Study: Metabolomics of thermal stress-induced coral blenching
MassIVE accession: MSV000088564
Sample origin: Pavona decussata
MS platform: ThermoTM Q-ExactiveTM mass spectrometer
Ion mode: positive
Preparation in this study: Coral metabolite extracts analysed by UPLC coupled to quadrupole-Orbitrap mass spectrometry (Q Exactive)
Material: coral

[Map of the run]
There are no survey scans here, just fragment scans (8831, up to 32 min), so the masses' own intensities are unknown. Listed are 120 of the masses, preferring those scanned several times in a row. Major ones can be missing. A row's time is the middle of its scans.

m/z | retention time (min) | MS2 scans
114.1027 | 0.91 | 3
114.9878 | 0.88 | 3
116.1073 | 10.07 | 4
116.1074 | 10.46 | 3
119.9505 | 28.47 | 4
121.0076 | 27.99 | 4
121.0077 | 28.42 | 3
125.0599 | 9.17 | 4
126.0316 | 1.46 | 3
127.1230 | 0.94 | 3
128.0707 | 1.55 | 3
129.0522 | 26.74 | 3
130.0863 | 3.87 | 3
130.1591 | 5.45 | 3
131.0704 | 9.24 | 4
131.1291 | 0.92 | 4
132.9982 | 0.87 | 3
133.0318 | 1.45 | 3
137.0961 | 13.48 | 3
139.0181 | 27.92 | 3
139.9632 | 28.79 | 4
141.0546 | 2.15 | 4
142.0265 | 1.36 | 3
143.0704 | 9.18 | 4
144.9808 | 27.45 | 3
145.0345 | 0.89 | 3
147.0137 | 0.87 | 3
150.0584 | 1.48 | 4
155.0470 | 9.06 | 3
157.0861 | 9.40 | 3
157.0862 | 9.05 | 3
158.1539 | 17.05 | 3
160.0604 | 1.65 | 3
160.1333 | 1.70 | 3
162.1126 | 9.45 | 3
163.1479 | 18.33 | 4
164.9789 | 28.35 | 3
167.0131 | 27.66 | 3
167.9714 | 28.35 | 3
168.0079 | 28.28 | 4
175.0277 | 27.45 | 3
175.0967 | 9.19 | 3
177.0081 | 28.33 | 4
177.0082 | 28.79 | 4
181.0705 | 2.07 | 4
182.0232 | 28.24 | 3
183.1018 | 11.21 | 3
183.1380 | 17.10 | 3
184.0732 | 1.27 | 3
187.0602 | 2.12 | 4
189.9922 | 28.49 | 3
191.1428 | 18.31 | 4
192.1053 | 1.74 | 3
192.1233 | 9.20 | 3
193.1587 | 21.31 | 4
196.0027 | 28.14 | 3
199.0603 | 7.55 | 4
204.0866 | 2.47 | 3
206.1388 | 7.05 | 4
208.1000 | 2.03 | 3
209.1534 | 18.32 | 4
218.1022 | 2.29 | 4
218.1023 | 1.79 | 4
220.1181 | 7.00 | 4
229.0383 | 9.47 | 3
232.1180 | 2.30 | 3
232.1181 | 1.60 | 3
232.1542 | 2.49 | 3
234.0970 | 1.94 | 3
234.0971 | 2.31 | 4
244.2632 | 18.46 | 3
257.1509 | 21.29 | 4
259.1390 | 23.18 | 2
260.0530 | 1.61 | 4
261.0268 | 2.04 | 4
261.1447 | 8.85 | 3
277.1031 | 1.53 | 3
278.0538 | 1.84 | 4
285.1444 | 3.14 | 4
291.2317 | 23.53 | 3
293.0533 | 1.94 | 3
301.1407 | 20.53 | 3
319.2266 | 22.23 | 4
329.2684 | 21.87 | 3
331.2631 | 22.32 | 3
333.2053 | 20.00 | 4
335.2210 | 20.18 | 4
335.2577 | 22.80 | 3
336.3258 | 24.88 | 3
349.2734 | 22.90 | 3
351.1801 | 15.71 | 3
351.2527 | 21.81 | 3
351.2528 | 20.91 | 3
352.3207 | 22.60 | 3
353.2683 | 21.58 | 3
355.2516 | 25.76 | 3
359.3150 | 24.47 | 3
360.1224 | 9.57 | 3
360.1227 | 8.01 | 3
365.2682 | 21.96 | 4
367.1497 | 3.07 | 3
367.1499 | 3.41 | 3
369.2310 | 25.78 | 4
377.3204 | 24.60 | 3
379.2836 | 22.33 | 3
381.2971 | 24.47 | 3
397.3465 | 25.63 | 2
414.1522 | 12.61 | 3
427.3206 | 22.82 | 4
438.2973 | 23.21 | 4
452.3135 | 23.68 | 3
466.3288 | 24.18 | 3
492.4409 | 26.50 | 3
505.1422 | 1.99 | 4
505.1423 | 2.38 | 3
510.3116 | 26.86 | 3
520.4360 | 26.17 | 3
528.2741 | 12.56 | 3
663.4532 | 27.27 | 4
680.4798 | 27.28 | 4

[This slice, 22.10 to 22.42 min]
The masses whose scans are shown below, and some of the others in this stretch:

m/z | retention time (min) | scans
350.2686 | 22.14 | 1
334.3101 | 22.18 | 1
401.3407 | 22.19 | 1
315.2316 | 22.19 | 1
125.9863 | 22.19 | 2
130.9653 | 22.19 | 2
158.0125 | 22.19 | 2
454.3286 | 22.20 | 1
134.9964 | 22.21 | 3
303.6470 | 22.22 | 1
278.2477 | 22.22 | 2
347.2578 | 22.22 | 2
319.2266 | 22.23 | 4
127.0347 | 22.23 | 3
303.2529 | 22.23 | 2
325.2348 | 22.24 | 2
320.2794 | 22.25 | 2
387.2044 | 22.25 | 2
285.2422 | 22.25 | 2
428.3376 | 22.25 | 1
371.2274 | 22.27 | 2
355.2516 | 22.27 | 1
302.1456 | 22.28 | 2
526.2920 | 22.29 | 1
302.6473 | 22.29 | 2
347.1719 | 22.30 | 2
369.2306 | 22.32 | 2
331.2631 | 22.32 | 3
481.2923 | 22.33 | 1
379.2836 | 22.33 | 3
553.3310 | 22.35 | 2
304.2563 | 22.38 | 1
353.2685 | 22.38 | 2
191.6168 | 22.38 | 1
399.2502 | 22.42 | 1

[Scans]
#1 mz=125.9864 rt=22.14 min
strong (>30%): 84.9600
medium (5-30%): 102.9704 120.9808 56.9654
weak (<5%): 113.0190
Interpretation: Reads as calcium adduct ion (CaC3H4NO2+). Confidence 0.65.

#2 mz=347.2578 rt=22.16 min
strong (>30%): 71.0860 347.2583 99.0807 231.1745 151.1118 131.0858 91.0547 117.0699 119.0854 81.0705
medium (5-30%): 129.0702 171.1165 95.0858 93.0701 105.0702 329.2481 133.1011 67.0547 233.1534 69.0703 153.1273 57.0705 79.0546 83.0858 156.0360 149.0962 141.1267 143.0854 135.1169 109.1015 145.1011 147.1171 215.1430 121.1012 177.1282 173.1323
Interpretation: Composition C22H35O3+; not identified further. Confidence 1.00.
Fragment ions:
347.2583: C22H35O3+ (precursor)
329.2481: C22H33O2+
233.1534: C15H21O2+
231.1745: C16H23O+
215.1430: C15H19O+
177.1282: C12H17O+
173.1323: C13H17+
171.1165: C13H15+
153.1273: C10H17O+
151.1118: C10H15O+
149.0962: C10H13O+
147.1171: C11H15+
145.1011: C11H13+
143.0854: C11H11+
141.1267: C9H17O+
135.1169: C10H15+
133.1011: C10H13+
131.0858: C10H11+
129.0702: C10H9+
121.1012: C9H13+
119.0854: C9H11+
117.0699: C9H9+
109.1015: C8H13+
105.0702: C8H9+
99.0807: C6H11O+
95.0858: C7H11+
93.0701: C7H9+
91.0547: C7H7+
83.0858: C6H11+
81.0705: C6H9+
79.0546: C6H7+
71.0860: C5H11+
69.0703: C5H9+
67.0547: C5H7+
57.0705: C4H9+

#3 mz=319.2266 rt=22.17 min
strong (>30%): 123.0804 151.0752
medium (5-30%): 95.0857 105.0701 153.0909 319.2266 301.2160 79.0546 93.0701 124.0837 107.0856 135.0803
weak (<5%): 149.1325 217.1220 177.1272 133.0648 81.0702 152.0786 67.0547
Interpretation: Composition C20H31O3+; not identified further. Confidence 0.99.
Fragment ions:
319.2266: C20H31O3+ (precursor)
301.2160: C20H29O2+
217.1220: C14H17O2+
177.1272: C12H17O+
153.0909: C9H13O2+
151.0752: C9H11O2+
149.1325: C11H17+
135.0803: C9H11O+
123.0804: C8H11O+
107.0856: C8H11+
105.0701: C8H9+
95.0857: C7H11+
93.0701: C7H9+
79.0546: C6H7+

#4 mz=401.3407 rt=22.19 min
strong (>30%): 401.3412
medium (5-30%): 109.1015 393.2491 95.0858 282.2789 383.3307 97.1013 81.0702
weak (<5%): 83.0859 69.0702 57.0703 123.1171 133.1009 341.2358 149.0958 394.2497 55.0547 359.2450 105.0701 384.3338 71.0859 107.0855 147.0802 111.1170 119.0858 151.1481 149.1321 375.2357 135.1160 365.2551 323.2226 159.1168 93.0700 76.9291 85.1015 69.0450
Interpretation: Ion C27H45O2+, likely [M+H]+ of C27H44O2; structure open. Confidence 0.76.
Possible structures for C27H44O2 [M+H]+ (probability):
CCC(CCC(C)C1CCC2C1CCC1C3CCC(O)CC3=CC(=O)C12)C(C)C, p=7%
7-Oxocholesterol, CC(C)CCCC(C)C1CCC2C3C(=O)C=C4CC(O)CCC4(C)C3CCC12C, p=5%
CC(C)CCCC(C)C1CCC2C3C(C)CC4OC(=O)C=CC4(C)C3CCC12C, p=3%
something else, p=85%
Fragment ions:
401.3412: C27H45O2+ (precursor)
383.3307: C27H43O+
159.1168: C12H15+
151.1481: C11H19+
149.1321: C11H17+
149.0958: C10H13O+
147.0802: C10H11O+
133.1009: C10H13+
123.1171: C9H15+
119.0858: C9H11+
111.1170: C8H15+
109.1015: C8H13+
107.0855: C8H11+
105.0701: C8H9+
97.1013: C7H13+
95.0858: C7H11+
93.0700: C7H9+
85.1015: C6H13+
83.0859: C6H11+
81.0702: C6H9+
71.0859: C5H11+
69.0702: C5H9+
57.0703: C4H9+
55.0547: C4H7+

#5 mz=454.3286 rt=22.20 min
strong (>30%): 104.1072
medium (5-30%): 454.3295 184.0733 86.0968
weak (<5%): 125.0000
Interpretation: Probably LPC O-14:0, C22H48NO6P, as [M+H]+. Confidence 0.80.
Fragment ions:
454.3295: C22H49NO6P+ (precursor)
184.0733: C5H15NO4P+
104.1072: C5H14NO+
86.0968: C5H12N+

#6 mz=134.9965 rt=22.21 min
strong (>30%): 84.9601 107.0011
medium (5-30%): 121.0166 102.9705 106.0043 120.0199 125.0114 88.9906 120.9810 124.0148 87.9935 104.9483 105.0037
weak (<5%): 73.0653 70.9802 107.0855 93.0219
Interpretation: Likely metal adduct ion. Confidence 0.83.

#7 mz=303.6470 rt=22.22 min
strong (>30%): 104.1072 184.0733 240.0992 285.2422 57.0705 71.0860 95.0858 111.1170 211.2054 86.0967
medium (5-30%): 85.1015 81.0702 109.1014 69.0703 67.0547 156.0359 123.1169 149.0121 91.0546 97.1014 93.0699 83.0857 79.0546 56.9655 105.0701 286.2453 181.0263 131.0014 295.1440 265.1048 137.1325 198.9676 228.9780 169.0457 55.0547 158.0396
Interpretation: Fragments with one fitting formula: 97.1014 C7H13+, 95.0858 C7H11+, 93.0699 C7H9+, 91.0546 C7H7+, 86.0967 C5H12N+, 85.1015 C6H13+, 83.0857 C6H11+, 81.0702 C6H9+, 79.0546 C6H7+, 71.0860 C5H11+, 69.0703 C5H9+, 67.0547 C5H7+, 57.0705 C4H9+, 55.0547 C4H7+. No confident formula. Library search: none.

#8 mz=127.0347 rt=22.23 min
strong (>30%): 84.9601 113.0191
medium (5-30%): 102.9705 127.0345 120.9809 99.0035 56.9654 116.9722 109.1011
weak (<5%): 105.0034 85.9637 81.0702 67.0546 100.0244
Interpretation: Losses from the precursor: C2H4 to 99.0035. No confident formula. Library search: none.

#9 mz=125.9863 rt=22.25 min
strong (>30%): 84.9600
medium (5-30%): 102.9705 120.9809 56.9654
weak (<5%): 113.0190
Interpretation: Reads as calcium adduct ion (CaC3H4NO2+). Confidence 0.65.

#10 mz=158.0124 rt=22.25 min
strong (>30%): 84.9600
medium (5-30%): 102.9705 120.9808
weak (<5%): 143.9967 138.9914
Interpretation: Reads as calcium adduct ion (CaC4H8NO3+). Confidence 0.67.

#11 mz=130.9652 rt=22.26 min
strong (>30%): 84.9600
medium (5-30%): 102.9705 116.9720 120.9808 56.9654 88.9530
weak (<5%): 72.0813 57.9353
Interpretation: Likely inorganic or metal-containing ion. Confidence 0.80.

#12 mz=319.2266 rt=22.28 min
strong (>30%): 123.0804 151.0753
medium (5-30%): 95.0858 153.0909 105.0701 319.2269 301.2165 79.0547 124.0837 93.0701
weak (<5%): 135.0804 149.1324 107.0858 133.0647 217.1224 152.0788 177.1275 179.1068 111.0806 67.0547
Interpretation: Composition C20H31O3+; not identified further. Confidence 0.99.
Fragment ions:
319.2269: C20H31O3+ (precursor)
301.2165: C20H29O2+
153.0909: C9H13O2+
151.0753: C9H11O2+
149.1324: C11H17+
135.0804: C9H11O+
133.0647: C9H9O+
123.0804: C8H11O+
107.0858: C8H11+
105.0701: C8H9+
95.0858: C7H11+
93.0701: C7H9+
79.0547: C6H7+

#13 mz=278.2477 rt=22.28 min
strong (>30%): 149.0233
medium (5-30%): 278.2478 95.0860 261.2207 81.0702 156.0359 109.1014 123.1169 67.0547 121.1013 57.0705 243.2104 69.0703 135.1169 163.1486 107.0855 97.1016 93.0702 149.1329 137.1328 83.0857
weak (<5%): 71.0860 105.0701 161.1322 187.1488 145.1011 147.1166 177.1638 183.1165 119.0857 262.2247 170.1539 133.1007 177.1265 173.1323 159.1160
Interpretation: Tentative composition C18H32NO+. Confidence 0.88.
Fragment ions:
278.2478: C18H32NO+ (precursor)
261.2207: C18H29O+
243.2104: C18H27+
177.1638: C13H21+
163.1486: C12H19+
161.1322: C12H17+
149.1329: C11H17+
147.1166: C11H15+
145.1011: C11H13+
137.1328: C10H17+
135.1169: C10H15+
123.1169: C9H15+
121.1013: C9H13+
109.1014: C8H13+
107.0855: C8H11+
105.0701: C8H9+
97.1016: C7H13+
95.0860: C7H11+
93.0702: C7H9+
83.0857: C6H11+
81.0702: C6H9+
71.0860: C5H11+
69.0703: C5H9+
67.0547: C5H7+
57.0705: C4H9+

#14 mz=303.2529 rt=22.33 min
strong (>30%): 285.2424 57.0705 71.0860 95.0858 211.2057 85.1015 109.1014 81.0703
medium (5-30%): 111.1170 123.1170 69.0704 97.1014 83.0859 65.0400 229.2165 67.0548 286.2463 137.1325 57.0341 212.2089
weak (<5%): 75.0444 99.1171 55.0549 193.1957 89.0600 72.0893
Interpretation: Lipid MG 14:0 (C17H34O4, [M+H]+), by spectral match. Belongs to monoacylglycerol.
Fragment ions:
285.2424: C17H33O3+
229.2165: C14H29O2+
211.2057: C14H27O+
193.1957: C14H25+
137.1325: C10H17+
123.1170: C9H15+
111.1170: C8H15+
109.1014: C8H13+
99.1171: C7H15+
97.1014: C7H13+
95.0858: C7H11+
85.1015: C6H13+
83.0859: C6H11+
81.0703: C6H9+
75.0444: C3H7O2+
71.0860: C5H11+
69.0704: C5H9+
67.0548: C5H7+
57.0705: C4H9+
57.0341: C3H5O+
55.0549: C4H7+

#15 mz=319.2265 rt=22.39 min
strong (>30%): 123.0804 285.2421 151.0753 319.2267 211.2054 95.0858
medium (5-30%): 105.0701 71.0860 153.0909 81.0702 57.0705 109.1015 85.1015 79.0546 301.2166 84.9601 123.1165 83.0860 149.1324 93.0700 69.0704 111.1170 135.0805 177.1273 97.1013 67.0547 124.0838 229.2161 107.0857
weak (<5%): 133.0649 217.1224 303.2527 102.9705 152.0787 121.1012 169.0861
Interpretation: Composition C20H31O3+; not identified further. Confidence 0.99.
Fragment ions:
319.2267: C20H31O3+ (precursor)
301.2166: C20H29O2+
217.1224: C14H17O2+
211.2054: C14H27O+
177.1273: C12H17O+
153.0909: C9H13O2+
151.0753: C9H11O2+
149.1324: C11H17+
135.0805: C9H11O+
133.0649: C9H9O+
123.1165: C9H15+
123.0804: C8H11O+
111.1170: C8H15+
109.1015: C8H13+
107.0857: C8H11+
105.0701: C8H9+
97.1013: C7H13+
95.0858: C7H11+
93.0700: C7H9+
85.1015: C6H13+
83.0860: C6H11+
81.0702: C6H9+
79.0546: C6H7+
71.0860: C5H11+
69.0704: C5H9+
67.0547: C5H7+
57.0705: C4H9+

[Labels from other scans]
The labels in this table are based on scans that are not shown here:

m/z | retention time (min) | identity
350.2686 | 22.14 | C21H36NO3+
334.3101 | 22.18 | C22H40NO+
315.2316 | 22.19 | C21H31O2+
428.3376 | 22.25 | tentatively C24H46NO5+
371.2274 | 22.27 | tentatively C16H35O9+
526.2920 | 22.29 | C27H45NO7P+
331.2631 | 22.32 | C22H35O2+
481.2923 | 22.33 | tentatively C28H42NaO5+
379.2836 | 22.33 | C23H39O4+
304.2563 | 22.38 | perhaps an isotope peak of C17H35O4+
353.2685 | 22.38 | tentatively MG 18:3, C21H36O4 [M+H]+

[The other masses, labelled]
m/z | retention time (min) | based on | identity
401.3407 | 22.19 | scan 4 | probably C27H44O2 [M+H]+
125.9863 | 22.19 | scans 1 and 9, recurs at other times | probably a calcium adduct ion (perhaps background, or a peak's tail)
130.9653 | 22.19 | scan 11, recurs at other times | probably an inorganic or metal-containing ion (perhaps background, or a peak's tail)
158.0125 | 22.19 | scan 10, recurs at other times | probably a calcium adduct ion (perhaps background, or a peak's tail)
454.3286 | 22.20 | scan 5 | likely LPC O-14:0, C22H48NO6P [M+H]+
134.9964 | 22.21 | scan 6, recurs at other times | probably a metal adduct ion (perhaps background, or a peak's tail)
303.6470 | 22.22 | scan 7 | not assigned
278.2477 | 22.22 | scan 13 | tentatively C18H32NO+
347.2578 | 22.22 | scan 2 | C22H35O3+
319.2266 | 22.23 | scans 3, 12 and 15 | C20H31O3+
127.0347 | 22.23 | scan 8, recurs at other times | not assigned (perhaps background, or a peak's tail)
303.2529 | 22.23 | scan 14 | putatively MG 14:0, C17H34O4 [M+H]+
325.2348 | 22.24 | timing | probably [M+Na]+ of the molecule that gives 303.2529 (putatively MG 14:0)
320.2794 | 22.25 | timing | probably [M+NH4]+ of the molecule that gives 303.2529 (putatively MG 14:0)
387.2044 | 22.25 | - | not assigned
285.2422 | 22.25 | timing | probably [M+H-H2O]+ of the molecule that gives 303.2529 (putatively MG 14:0)
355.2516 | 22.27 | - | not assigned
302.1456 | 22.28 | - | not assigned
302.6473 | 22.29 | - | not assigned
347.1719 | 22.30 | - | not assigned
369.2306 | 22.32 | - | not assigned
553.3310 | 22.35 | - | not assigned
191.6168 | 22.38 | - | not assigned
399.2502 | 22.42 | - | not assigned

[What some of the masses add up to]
- At 22.23 min, 4 masses probably come from one molecule, putatively MG 14:0 (C17H34O4): 303.2529 [M+H]+, 325.2348 [M+Na]+, 320.2794 [M+NH4]+ and 285.2422 [M+H-H2O]+.